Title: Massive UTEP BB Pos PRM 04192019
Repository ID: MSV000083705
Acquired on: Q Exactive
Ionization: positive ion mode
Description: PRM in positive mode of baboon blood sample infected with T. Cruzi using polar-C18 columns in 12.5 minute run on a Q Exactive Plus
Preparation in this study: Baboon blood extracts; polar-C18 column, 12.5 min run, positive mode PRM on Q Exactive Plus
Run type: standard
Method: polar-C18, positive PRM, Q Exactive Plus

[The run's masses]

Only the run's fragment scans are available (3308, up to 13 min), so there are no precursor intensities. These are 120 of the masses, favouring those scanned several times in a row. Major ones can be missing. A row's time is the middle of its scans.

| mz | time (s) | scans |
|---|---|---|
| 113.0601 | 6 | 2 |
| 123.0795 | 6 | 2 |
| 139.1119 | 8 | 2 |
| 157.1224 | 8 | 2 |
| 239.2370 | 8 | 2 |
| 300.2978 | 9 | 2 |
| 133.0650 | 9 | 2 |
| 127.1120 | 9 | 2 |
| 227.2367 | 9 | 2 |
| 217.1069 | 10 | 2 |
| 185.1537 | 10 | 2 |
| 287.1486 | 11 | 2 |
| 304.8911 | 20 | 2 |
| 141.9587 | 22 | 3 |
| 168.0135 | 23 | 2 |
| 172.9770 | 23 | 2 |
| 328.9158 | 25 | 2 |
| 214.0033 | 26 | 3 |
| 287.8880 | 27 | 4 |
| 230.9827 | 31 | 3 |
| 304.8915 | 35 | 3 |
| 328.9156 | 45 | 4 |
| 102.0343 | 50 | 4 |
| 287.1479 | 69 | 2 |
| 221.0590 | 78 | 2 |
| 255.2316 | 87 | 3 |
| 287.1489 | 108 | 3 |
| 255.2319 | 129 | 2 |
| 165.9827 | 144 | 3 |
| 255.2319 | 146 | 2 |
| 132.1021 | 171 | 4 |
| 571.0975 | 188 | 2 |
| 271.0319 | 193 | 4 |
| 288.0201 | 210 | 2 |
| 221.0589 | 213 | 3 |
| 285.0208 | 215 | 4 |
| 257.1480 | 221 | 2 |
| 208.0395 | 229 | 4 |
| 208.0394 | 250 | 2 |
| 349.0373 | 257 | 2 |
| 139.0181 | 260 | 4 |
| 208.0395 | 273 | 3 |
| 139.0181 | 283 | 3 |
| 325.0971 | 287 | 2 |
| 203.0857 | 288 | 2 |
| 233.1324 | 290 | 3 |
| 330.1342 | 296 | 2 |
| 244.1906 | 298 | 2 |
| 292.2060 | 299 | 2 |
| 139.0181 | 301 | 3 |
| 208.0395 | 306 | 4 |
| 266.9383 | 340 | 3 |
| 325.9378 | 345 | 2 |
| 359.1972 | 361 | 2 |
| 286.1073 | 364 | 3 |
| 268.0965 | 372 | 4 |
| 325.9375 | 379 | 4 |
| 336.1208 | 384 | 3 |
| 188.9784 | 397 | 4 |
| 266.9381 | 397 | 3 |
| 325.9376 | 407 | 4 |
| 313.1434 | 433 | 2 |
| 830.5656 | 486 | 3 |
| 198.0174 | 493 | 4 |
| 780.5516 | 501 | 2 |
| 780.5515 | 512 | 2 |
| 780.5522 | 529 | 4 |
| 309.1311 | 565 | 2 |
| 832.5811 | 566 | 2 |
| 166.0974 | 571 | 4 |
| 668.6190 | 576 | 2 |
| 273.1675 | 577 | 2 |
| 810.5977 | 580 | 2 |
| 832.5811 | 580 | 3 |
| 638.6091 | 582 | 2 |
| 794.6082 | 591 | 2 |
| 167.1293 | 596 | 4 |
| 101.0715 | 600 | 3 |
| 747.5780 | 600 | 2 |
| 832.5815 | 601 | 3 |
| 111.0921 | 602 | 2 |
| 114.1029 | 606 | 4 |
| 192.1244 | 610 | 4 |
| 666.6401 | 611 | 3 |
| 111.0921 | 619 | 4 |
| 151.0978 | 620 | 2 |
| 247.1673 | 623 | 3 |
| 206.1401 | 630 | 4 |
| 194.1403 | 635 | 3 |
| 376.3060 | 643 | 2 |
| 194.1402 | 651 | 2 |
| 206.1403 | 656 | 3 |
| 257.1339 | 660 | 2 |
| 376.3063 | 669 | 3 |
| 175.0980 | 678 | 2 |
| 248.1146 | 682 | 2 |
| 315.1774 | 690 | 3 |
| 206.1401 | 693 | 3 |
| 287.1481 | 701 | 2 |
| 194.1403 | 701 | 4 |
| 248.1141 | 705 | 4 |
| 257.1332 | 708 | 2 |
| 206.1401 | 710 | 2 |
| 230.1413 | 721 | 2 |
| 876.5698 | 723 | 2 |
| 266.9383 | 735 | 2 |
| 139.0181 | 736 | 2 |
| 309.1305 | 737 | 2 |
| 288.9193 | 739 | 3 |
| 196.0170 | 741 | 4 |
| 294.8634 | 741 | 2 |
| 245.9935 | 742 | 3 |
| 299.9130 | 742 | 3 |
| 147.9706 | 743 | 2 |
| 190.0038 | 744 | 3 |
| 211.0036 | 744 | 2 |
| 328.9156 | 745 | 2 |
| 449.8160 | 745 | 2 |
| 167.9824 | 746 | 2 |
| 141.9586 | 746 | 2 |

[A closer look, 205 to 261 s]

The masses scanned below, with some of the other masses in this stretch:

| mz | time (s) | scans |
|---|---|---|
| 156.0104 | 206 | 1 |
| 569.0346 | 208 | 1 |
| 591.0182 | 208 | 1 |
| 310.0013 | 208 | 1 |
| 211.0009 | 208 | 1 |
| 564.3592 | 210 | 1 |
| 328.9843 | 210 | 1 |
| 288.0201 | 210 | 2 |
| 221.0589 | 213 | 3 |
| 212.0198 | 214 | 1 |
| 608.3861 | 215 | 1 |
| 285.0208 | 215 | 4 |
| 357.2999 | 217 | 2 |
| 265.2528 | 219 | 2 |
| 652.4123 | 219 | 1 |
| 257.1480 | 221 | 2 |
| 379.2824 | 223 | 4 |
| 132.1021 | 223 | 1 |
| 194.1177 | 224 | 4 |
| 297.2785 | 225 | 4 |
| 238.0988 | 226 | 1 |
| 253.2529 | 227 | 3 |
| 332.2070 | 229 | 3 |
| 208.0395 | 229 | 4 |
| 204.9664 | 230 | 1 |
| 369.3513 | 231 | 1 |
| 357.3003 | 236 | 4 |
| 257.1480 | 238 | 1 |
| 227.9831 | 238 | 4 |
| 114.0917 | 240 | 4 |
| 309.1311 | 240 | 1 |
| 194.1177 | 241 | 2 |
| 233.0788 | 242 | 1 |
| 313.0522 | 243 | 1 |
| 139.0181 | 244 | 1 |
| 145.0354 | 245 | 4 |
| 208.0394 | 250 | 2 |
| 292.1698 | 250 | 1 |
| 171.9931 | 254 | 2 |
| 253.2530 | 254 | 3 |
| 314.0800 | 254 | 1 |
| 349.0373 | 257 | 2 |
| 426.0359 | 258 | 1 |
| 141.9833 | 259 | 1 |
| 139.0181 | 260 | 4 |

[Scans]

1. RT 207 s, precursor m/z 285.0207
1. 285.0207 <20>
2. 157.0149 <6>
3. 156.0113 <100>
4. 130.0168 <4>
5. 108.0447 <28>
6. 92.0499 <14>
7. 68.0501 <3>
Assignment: Best structure, with high confidence: Sulfachloropyridazine, Nc1ccc(S(=O)(=O)Nc2ccc(Cl)nn2)cc1 (C10H9ClN4O2S, [M+H]+). Confidence 0.91. Class: Benzene and substituted derivatives.
Chance of each structure for C10H9ClN4O2S [M+H]+:
- 0.91 Sulfachloropyridazine, Nc1ccc(S(=O)(=O)Nc2ccc(Cl)nn2)cc1
- 0.04 Sulfaclozine, Nc1ccc(S(=O)(=O)Nc2cncc(Cl)n2)cc1
- 0.05 not listed
Assigned peaks:
- 92.0499 C6H6N+
- 108.0447 C6H6NO+
- 156.0113 C6H6NO2S+
- 285.0207 C10H10ClN4O2S+ precursor

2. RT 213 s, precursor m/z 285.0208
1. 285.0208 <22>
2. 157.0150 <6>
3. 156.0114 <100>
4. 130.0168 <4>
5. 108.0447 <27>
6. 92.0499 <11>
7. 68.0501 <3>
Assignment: [M+H]+, C10H9ClN4O2S, Nc1ccc(S(=O)(=O)Nc2ccc(Cl)nn2)cc1, Sulfachloropyridazine [level 2] Alternative with the same formula: Sulfaclozine (Nc1ccc(S(=O)(=O)Nc2cncc(Cl)n2)cc1).
Assigned peaks:
- 92.0499 C6H6N+
- 108.0447 C6H6NO+
- 130.0168 C4H5ClN3+
- 156.0114 C6H6NO2S+
- 285.0208 C10H10ClN4O2S+ precursor

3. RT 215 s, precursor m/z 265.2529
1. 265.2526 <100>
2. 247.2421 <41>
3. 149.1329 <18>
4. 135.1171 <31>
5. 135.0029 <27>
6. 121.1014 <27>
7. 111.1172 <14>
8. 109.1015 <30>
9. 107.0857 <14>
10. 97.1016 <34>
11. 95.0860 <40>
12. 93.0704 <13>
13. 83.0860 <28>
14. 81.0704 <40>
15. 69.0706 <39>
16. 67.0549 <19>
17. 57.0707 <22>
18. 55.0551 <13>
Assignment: The ion is C18H33O+. Confidence 1.00.
Assigned peaks:
- 55.0551 C4H7+
- 57.0707 C4H9+
- 67.0549 C5H7+
- 69.0706 C5H9+
- 81.0704 C6H9+
- 83.0860 C6H11+
- 93.0704 C7H9+
- 95.0860 C7H11+
- 97.1016 C7H13+
- 107.0857 C8H11+
- 109.1015 C8H13+
- 111.1172 C8H15+
- 121.1014 C9H13+
- 135.1171 C10H15+
- 149.1329 C11H17+
- 247.2421 C18H31+ (H2O lost)
- 265.2526 C18H33O+ precursor

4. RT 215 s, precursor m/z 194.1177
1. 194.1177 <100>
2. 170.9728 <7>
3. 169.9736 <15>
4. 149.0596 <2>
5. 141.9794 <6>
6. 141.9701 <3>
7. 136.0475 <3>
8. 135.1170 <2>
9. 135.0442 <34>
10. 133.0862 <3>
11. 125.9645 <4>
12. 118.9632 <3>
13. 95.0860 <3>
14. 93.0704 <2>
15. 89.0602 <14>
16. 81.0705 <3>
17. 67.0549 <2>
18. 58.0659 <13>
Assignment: Likely formula C11H15NO2 ([M+H]+, ion C11H16NO2+). Confidence 0.93.
Chance of each structure for C11H15NO2 [M+H]+:
- 0.10 CNC(C)Cc1cccc(C(=O)O)c1 (in silico)
- 0.06 4-[2-(methylamino)propyl]benzoic acid, CNC(C)Cc1ccc(C(=O)O)cc1
- 0.84 not listed
Assigned peaks:
- 58.0659 C3H8N+
- 67.0549 C5H7+
- 81.0705 C6H9+
- 93.0704 C7H9+
- 95.0860 C7H11+ (C4H5NO2 lost)
- 135.0442 C8H7O2+ (C3H9N lost)
- 135.1170 C10H15+ (CHNO2 lost)
- 149.0596 C9H9O2+ (C2H7N lost)
- 194.1177 C11H16NO2+ precursor

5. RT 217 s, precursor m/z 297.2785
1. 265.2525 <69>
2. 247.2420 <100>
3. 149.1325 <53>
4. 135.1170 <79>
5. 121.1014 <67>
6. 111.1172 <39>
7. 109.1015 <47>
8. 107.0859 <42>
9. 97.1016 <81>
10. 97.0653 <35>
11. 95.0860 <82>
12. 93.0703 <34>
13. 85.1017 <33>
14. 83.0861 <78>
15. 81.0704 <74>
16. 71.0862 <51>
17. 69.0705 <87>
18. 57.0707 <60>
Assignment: The ion is C19H37O2+. Confidence 1.00. Class: Fatty Acyls.
Assigned peaks:
- 57.0707 C4H9+
- 69.0705 C5H9+
- 71.0862 C5H11+
- 81.0704 C6H9+
- 83.0861 C6H11+
- 85.1017 C6H13+
- 93.0703 C7H9+
- 95.0860 C7H11+
- 97.0653 C6H9O+
- 97.1016 C7H13+
- 107.0859 C8H11+
- 109.1015 C8H13+
- 111.1172 C8H15+
- 121.1014 C9H13+
- 135.1170 C10H15+
- 149.1325 C11H17+
- 247.2420 C18H31+
- 265.2525 C18H33O+ (CH4O lost)

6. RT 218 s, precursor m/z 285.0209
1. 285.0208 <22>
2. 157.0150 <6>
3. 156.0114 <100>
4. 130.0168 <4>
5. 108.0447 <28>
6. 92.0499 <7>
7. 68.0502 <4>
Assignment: Putatively Sulfachloropyridazine (C10H9ClN4O2S, [M+H]+): Nc1ccc(S(=O)(=O)Nc2ccc(Cl)nn2)cc1 The spectrum does not separate it from Sulfaclozine (Nc1ccc(S(=O)(=O)Nc2cncc(Cl)n2)cc1). Belongs to Benzenoids / Benzene and substituted derivatives.
Assigned peaks:
- 92.0499 C6H6N+
- 108.0447 C6H6NO+
- 130.0168 C4H5ClN3+
- 156.0114 C6H6NO2S+
- 285.0208 C10H10ClN4O2S+ precursor

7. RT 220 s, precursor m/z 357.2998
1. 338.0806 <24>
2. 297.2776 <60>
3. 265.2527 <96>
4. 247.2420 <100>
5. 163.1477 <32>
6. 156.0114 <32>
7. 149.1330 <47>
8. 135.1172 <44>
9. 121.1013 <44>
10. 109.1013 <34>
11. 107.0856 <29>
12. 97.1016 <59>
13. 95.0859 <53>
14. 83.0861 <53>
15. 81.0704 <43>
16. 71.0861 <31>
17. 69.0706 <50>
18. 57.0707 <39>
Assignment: Small ions: 149.1330 C11H17+, 135.1172 C10H15+, 121.1013 C9H13+, 109.1013 C8H13+, 107.0856 C8H11+, 97.1016 C7H13+, 95.0859 C7H11+, 83.0861 C6H11+, 81.0704 C6H9+, 71.0861 C5H11+, 69.0706 C5H9+, 57.0707 C4H9+. No confident formula. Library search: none.

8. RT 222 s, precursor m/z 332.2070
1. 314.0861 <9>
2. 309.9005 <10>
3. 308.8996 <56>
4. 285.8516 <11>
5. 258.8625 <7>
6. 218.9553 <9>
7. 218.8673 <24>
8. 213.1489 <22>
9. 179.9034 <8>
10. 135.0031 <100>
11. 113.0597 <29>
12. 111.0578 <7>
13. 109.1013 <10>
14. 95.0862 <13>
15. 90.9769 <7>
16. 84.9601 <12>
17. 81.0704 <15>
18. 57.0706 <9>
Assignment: Small ions: 109.1013 C8H13+, 95.0862 C7H11+, 81.0704 C6H9+, 57.0706 C4H9+. No confident formula. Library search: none.

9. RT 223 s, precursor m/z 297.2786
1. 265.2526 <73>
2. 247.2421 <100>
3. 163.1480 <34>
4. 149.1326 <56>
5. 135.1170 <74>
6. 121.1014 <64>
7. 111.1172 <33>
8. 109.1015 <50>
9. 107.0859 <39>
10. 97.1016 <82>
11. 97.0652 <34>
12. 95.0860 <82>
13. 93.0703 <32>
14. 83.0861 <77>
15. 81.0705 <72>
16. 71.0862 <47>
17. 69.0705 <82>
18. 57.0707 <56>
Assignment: The ion is C19H37O2+. Confidence 1.00. Class: Fatty Acyls.
Assigned peaks:
- 57.0707 C4H9+
- 69.0705 C5H9+
- 71.0862 C5H11+
- 81.0705 C6H9+
- 83.0861 C6H11+
- 93.0703 C7H9+
- 95.0860 C7H11+
- 97.0652 C6H9O+
- 97.1016 C7H13+
- 107.0859 C8H11+
- 109.1015 C8H13+
- 111.1172 C8H15+
- 121.1014 C9H13+
- 135.1170 C10H15+
- 149.1326 C11H17+
- 163.1480 C12H19+
- 247.2421 C18H31+
- 265.2526 C18H33O+ (CH4O lost)

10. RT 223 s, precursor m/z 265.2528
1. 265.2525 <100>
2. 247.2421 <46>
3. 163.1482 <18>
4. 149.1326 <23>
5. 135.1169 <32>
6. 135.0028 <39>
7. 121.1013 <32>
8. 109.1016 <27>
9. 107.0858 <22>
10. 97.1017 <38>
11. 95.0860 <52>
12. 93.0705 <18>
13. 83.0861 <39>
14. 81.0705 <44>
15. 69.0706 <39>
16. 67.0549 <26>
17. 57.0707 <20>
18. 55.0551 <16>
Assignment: The ion is C18H33O+. Confidence 1.00. Class: Fatty Acyls. Possibly formed in the source.
Assigned peaks:
- 55.0551 C4H7+
- 57.0707 C4H9+
- 67.0549 C5H7+
- 69.0706 C5H9+
- 81.0705 C6H9+
- 83.0861 C6H11+
- 93.0705 C7H9+
- 95.0860 C7H11+
- 97.1017 C7H13+
- 107.0858 C8H11+
- 109.1016 C8H13+
- 121.1013 C9H13+
- 135.1169 C10H15+
- 149.1326 C11H17+
- 163.1482 C12H19+
- 247.2421 C18H31+ (H2O lost)
- 265.2525 C18H33O+ precursor

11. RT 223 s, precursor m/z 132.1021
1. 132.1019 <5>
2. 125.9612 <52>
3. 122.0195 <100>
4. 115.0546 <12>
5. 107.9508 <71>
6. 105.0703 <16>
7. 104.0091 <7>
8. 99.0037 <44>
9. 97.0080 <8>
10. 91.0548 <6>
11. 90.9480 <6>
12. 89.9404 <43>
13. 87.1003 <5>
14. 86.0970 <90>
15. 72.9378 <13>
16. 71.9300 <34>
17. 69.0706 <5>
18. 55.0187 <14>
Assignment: The ion is C6H14NO2+. Much of the strong signal is not assigned to this ion.

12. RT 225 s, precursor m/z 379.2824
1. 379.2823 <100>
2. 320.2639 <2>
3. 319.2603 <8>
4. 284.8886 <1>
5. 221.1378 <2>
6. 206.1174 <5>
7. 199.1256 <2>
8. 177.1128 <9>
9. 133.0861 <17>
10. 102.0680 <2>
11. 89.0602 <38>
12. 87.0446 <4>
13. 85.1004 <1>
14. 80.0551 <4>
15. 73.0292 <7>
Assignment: Likely formula C21H40O4 ([M+Na]+, ion C21H40NaO4+). Another ion of the same compound would help confirm this. Confidence 0.92.
Assigned peaks:
- 73.0292 C3H5O2+
- 87.0446 C4H7O2+
- 319.2603 C19H36NaO2+ (C2H4O2 lost)
- 379.2823 C21H40NaO4+ precursor

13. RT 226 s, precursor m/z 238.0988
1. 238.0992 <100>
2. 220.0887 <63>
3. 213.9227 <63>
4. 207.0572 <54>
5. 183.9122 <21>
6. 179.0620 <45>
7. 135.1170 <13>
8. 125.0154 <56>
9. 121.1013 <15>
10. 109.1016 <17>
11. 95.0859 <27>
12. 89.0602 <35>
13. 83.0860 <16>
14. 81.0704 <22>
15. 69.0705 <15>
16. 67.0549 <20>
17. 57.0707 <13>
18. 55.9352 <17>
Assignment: [M+H]+ of C13H16ClNO; best candidate, uncertain: Ketamine, CNC1(c2ccccc2Cl)CCCCC1=O. Confidence 0.57. Class: Benzene and substituted derivatives.
Chance of each structure for C13H16ClNO [M+H]+:
- 0.57 Ketamine, CNC1(c2ccccc2Cl)CCCCC1=O
- 0.08 1-(2-chlorophenyl)-2-methyliminocyclohexan-1-ol, CN=C1CCCCC1(O)c1ccccc1Cl
- 0.35 not listed
Assigned peaks:
- 57.0707 C4H9+
- 67.0549 C5H7+
- 69.0705 C5H9+
- 81.0704 C6H9+
- 83.0860 C6H11+
- 95.0859 C7H11+
- 109.1016 C8H13+
- 121.1013 C9H13+
- 125.0154 C7H6Cl+
- 135.1170 C10H15+
- 179.0620 C11H12Cl+ (C2H5NO lost)
- 207.0572 C12H12ClO+ (CH5N lost)
- 220.0887 C13H15ClN+ (H2O lost)
- 238.0992 C13H17ClNO+ precursor

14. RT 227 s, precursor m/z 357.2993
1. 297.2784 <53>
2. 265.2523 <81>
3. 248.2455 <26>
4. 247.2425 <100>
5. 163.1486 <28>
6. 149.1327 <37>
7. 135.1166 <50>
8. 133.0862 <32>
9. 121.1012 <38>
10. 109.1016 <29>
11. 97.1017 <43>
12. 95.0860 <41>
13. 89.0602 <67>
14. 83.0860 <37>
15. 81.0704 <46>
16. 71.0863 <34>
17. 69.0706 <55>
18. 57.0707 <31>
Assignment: Likely formula C21H40O4 ([M+H]+, ion C21H41O4+). Confidence 0.99.
Assigned peaks:
- 57.0707 C4H9+
- 69.0706 C5H9+
- 71.0863 C5H11+
- 81.0704 C6H9+
- 83.0860 C6H11+
- 95.0860 C7H11+
- 97.1017 C7H13+
- 109.1016 C8H13+
- 121.1012 C9H13+
- 135.1166 C10H15+
- 149.1327 C11H17+
- 163.1486 C12H19+
- 247.2425 C18H31+
- 265.2523 C18H33O+ (C3H8O3 lost)
- 297.2784 C19H37O2+ (C2H4O2 lost)

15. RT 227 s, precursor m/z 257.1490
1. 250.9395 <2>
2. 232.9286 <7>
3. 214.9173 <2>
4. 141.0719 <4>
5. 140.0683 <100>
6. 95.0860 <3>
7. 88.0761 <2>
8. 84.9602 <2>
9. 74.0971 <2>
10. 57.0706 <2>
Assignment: The ion is C10H22N2NaO4+. Confidence 0.96.
Assigned peaks:
- 140.0683 C5H11NNaO2+

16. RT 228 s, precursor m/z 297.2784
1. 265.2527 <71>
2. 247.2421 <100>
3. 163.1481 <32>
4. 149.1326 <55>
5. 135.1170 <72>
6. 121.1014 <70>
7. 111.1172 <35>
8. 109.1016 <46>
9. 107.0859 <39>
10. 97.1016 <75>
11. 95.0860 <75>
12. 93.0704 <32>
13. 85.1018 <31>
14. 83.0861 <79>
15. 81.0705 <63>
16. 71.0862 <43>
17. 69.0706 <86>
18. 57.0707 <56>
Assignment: The ion is C19H37O2+. Confidence 1.00. Class: Fatty Acyls. Possibly formed in the source.
Assigned peaks:
- 57.0707 C4H9+
- 69.0706 C5H9+
- 71.0862 C5H11+
- 81.0705 C6H9+
- 83.0861 C6H11+
- 85.1018 C6H13+
- 93.0704 C7H9+
- 95.0860 C7H11+
- 97.1016 C7H13+
- 107.0859 C8H11+
- 109.1016 C8H13+
- 111.1172 C8H15+
- 121.1014 C9H13+
- 135.1170 C10H15+
- 149.1326 C11H17+
- 163.1481 C12H19+
- 247.2421 C18H31+
- 265.2527 C18H33O+ (CH4O lost)

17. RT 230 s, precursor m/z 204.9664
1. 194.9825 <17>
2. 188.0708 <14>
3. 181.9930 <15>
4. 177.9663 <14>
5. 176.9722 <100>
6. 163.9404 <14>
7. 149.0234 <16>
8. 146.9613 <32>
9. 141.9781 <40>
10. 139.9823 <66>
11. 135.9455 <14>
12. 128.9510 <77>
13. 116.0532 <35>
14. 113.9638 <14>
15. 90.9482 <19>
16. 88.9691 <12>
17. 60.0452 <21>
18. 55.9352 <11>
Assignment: Reads as inorganic or metal-containing ion. Confidence 0.80.

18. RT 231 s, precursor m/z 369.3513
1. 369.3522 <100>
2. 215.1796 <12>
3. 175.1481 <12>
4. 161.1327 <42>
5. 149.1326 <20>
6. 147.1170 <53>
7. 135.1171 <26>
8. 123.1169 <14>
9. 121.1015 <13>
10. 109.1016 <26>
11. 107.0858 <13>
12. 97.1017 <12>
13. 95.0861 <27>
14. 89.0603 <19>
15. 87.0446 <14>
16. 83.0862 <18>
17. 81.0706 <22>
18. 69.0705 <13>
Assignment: The ion is C27H45+. Confidence 1.00. Class: Steroids and steroid derivatives.
Assigned peaks:
- 69.0705 C5H9+
- 81.0706 C6H9+
- 83.0862 C6H11+
- 95.0861 C7H11+
- 97.1017 C7H13+
- 107.0858 C8H11+
- 109.1016 C8H13+
- 121.1015 C9H13+
- 123.1169 C9H15+
- 135.1171 C10H15+
- 147.1170 C11H15+
- 149.1326 C11H17+
- 161.1327 C12H17+
- 175.1481 C13H19+
- 215.1796 C16H23+
- 369.3522 C27H45+ precursor

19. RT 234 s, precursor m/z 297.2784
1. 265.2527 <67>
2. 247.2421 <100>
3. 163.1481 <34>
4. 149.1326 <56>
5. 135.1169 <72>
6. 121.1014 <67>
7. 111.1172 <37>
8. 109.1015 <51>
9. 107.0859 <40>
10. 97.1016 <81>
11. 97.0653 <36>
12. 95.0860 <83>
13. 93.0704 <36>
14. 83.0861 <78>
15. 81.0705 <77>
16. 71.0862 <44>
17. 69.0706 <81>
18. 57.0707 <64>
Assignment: The ion is C19H37O2+. Confidence 1.00. Class: Fatty Acyls.
Assigned peaks:
- 57.0707 C4H9+
- 69.0706 C5H9+
- 71.0862 C5H11+
- 81.0705 C6H9+
- 83.0861 C6H11+
- 93.0704 C7H9+
- 95.0860 C7H11+
- 97.0653 C6H9O+
- 97.1016 C7H13+
- 107.0859 C8H11+
- 109.1015 C8H13+
- 111.1172 C8H15+
- 121.1014 C9H13+
- 135.1169 C10H15+
- 149.1326 C11H17+
- 163.1481 C12H19+
- 247.2421 C18H31+
- 265.2527 C18H33O+ (CH4O lost)

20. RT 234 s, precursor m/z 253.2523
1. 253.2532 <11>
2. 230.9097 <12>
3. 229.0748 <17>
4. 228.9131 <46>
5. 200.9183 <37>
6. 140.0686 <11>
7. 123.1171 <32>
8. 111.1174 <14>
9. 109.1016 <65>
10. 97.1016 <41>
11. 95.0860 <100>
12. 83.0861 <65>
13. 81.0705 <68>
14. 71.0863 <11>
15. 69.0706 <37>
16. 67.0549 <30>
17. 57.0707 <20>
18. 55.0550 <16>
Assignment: The ion is C17H33O+. Confidence 1.00.
Assigned peaks:
- 55.0550 C4H7+
- 57.0707 C4H9+
- 67.0549 C5H7+
- 69.0706 C5H9+
- 71.0863 C5H11+
- 81.0705 C6H9+
- 83.0861 C6H11+
- 95.0860 C7H11+
- 97.1016 C7H13+
- 109.1016 C8H13+
- 111.1174 C8H15+
- 123.1171 C9H15+
- 253.2532 C17H33O+ precursor

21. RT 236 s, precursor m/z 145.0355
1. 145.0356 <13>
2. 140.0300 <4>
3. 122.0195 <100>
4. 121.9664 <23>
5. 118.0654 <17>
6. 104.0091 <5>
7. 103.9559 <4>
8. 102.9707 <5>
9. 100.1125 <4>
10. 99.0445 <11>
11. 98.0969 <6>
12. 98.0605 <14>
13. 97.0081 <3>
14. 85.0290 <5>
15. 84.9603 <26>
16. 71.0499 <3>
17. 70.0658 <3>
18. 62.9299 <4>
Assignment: Small ions: 99.0445 C5H7O2+. No confident formula. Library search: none.

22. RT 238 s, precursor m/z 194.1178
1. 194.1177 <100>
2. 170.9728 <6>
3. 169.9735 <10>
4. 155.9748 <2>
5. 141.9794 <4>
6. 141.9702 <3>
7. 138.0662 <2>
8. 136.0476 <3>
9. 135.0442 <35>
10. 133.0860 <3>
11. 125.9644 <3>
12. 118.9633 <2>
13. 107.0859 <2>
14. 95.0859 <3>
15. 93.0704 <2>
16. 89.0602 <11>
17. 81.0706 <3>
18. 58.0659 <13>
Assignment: Likely formula C11H15NO2 ([M+H]+, ion C11H16NO2+). Confidence 0.92.
Chance of each structure for C11H15NO2 [M+H]+:
- 0.11 CNC(C)Cc1cccc(C(=O)O)c1 (in silico)
- 0.11 4-[2-(methylamino)propyl]benzoic acid, CNC(C)Cc1ccc(C(=O)O)cc1
- 0.07 1,3-Benzodioxolylbutanamine, CCC(N)Cc1ccc2c(c1)OCO2
- 0.71 not listed
Assigned peaks:
- 58.0659 C3H8N+
- 81.0706 C6H9+
- 93.0704 C7H9+
- 95.0859 C7H11+ (C4H5NO2 lost)
- 107.0859 C8H11+ (C3H5NO2 lost)
- 135.0442 C8H7O2+ (C3H9N lost)
- 194.1177 C11H16NO2+ precursor

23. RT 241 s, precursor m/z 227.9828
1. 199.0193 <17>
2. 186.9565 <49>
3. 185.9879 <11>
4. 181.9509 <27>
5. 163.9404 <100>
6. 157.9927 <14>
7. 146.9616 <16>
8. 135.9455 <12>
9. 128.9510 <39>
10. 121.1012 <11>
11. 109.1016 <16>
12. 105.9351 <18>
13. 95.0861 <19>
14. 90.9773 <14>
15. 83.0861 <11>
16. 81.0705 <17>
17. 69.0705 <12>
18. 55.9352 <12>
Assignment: No confident formula. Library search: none.

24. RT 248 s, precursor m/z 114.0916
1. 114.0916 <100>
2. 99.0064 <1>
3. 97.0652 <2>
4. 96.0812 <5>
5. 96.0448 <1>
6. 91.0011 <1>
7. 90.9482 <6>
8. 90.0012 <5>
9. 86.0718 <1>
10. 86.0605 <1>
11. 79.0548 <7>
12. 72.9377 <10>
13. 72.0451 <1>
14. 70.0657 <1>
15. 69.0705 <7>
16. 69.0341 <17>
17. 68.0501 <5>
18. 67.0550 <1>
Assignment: Likely formula C6H11NO ([M+H]+, ion C6H12NO+). Confidence 0.72.
Chance of each structure:
- 0.39 Caprolactam, OC1=NCCCCC1 as [M+H]+
- 0.15 Aminocaproic acid, NCCCCCC(=O)O as [M+H-H2O]+
- 0.46 not listed
Assigned peaks:
- 67.0550 C5H7+ (CH5NO lost)
- 68.0501 C4H6N+ (C2H6O lost)
- 69.0341 C4H5O+ (C2H7N lost)
- 69.0705 C5H9+ (CH3NO lost)
- 70.0657 C4H8N+ (C2H4O lost)
- 72.0451 C3H6NO+ (C3H6 lost)
- 79.0548 C6H7+ (H2O + NH3 lost)
- 86.0605 C4H8NO+ (C2H4 lost)
- 96.0812 C6H10N+ (H2O lost)
- 97.0652 C6H9O+ (NH3 lost)
- 114.0916 C6H12NO+ precursor

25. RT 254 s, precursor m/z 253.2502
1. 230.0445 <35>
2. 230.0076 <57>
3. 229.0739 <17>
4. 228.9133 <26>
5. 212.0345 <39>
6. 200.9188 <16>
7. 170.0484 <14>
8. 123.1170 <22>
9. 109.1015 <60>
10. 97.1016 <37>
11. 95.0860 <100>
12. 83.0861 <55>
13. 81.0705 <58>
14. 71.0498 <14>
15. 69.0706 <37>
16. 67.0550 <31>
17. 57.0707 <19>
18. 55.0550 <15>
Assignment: No confident formula. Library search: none.

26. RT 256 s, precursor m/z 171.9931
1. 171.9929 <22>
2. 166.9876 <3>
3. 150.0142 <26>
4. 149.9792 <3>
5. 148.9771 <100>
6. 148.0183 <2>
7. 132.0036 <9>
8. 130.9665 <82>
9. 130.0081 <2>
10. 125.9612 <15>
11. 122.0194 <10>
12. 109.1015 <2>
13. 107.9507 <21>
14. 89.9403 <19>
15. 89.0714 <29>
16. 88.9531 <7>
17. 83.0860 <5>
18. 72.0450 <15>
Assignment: Reads as inorganic or metal-containing ion. Confidence 0.80.

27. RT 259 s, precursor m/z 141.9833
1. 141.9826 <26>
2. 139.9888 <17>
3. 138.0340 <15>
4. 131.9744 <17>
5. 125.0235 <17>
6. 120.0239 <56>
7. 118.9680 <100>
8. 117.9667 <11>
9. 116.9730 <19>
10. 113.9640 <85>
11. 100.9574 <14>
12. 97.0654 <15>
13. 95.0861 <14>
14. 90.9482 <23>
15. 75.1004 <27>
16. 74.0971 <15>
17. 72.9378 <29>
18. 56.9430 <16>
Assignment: Probably not a sample metabolite as such: chromium adduct ion, CrC2H6N2O2+. Confidence 0.82.

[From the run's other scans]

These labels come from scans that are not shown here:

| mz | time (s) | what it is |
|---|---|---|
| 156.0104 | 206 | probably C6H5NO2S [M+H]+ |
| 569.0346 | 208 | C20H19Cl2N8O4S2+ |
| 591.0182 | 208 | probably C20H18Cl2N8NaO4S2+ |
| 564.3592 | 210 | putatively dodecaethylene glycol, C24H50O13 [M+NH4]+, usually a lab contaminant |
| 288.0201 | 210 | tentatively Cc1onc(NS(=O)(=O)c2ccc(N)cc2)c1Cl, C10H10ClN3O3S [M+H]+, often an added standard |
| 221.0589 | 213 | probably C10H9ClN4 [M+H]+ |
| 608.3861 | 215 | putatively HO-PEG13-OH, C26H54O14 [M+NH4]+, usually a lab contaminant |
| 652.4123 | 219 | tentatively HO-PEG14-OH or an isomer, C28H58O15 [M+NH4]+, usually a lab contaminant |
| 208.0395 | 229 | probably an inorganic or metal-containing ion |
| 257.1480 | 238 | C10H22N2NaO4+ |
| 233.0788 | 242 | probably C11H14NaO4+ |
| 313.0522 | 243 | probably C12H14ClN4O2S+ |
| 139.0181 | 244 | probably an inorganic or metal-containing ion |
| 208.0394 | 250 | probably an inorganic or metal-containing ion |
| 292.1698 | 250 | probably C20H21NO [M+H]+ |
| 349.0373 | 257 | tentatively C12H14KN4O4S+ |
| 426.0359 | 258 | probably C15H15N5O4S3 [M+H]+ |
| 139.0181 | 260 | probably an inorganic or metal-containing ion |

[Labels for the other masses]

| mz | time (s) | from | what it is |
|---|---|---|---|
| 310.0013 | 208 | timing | probably [M+Na]+ of the molecule that gives 288.0201 (tentatively Cc1onc(NS(=O)(=O)c2ccc(N)cc2)c1Cl), often an added standard |
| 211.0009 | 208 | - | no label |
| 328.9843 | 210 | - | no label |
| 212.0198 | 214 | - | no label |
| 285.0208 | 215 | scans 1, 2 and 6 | Sulfachloropyridazine, C10H9ClN4O2S [M+H]+, often an added standard |
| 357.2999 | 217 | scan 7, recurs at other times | no label (perhaps background, or a peak's tail) |
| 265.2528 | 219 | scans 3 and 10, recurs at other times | C18H33O+ (perhaps background, or a peak's tail) |
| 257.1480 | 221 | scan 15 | C10H22N2NaO4+ |
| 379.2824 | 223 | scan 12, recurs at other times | probably C21H40O4 [M+Na]+ (perhaps background, or a peak's tail) |
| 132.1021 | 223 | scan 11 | probably C6H14NO2+ (the spectrum may be mixed) |
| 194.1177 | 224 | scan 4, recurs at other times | probably C11H15NO2 [M+H]+ (perhaps background, or a peak's tail) |
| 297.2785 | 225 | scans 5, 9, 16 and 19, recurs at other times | C19H37O2+ (perhaps background, or a peak's tail) |
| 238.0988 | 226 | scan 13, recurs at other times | tentatively Ketamine, C13H16ClNO [M+H]+ (perhaps background, or a peak's tail) |
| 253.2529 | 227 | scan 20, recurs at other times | C17H33O+ (perhaps background, or a peak's tail) |
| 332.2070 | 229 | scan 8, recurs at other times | no label (perhaps background, or a peak's tail) |
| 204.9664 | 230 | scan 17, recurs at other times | probably an inorganic or metal-containing ion (perhaps background, or a peak's tail) |
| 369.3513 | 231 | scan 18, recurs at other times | C27H45+ (perhaps background, or a peak's tail) |
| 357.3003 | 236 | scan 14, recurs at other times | probably C21H40O4 [M+H]+ (perhaps background, or a peak's tail) |
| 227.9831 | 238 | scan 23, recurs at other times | no label (perhaps background, or a peak's tail) |
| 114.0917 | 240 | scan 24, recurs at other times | probably C6H11NO [M+H]+ (perhaps background, or a peak's tail) |
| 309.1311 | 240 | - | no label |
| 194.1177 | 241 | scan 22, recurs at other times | probably C11H15NO2 [M+H]+ (perhaps background, or a peak's tail) |
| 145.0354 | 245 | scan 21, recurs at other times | no label (perhaps background, or a peak's tail) |
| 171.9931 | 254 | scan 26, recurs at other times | probably an inorganic or metal-containing ion (perhaps background, or a peak's tail) |
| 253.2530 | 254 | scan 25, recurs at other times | no label (perhaps background, or a peak's tail) |
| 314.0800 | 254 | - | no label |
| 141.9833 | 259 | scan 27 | probably a chromium adduct ion |

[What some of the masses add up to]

- At 210 s, 2 masses probably come from one molecule, tentatively Cc1onc(NS(=O)(=O)c2ccc(N)cc2)c1Cl (C10H10ClN3O3S), often an added standard: 288.0201 [M+H]+ and 310.0013 [M+Na]+.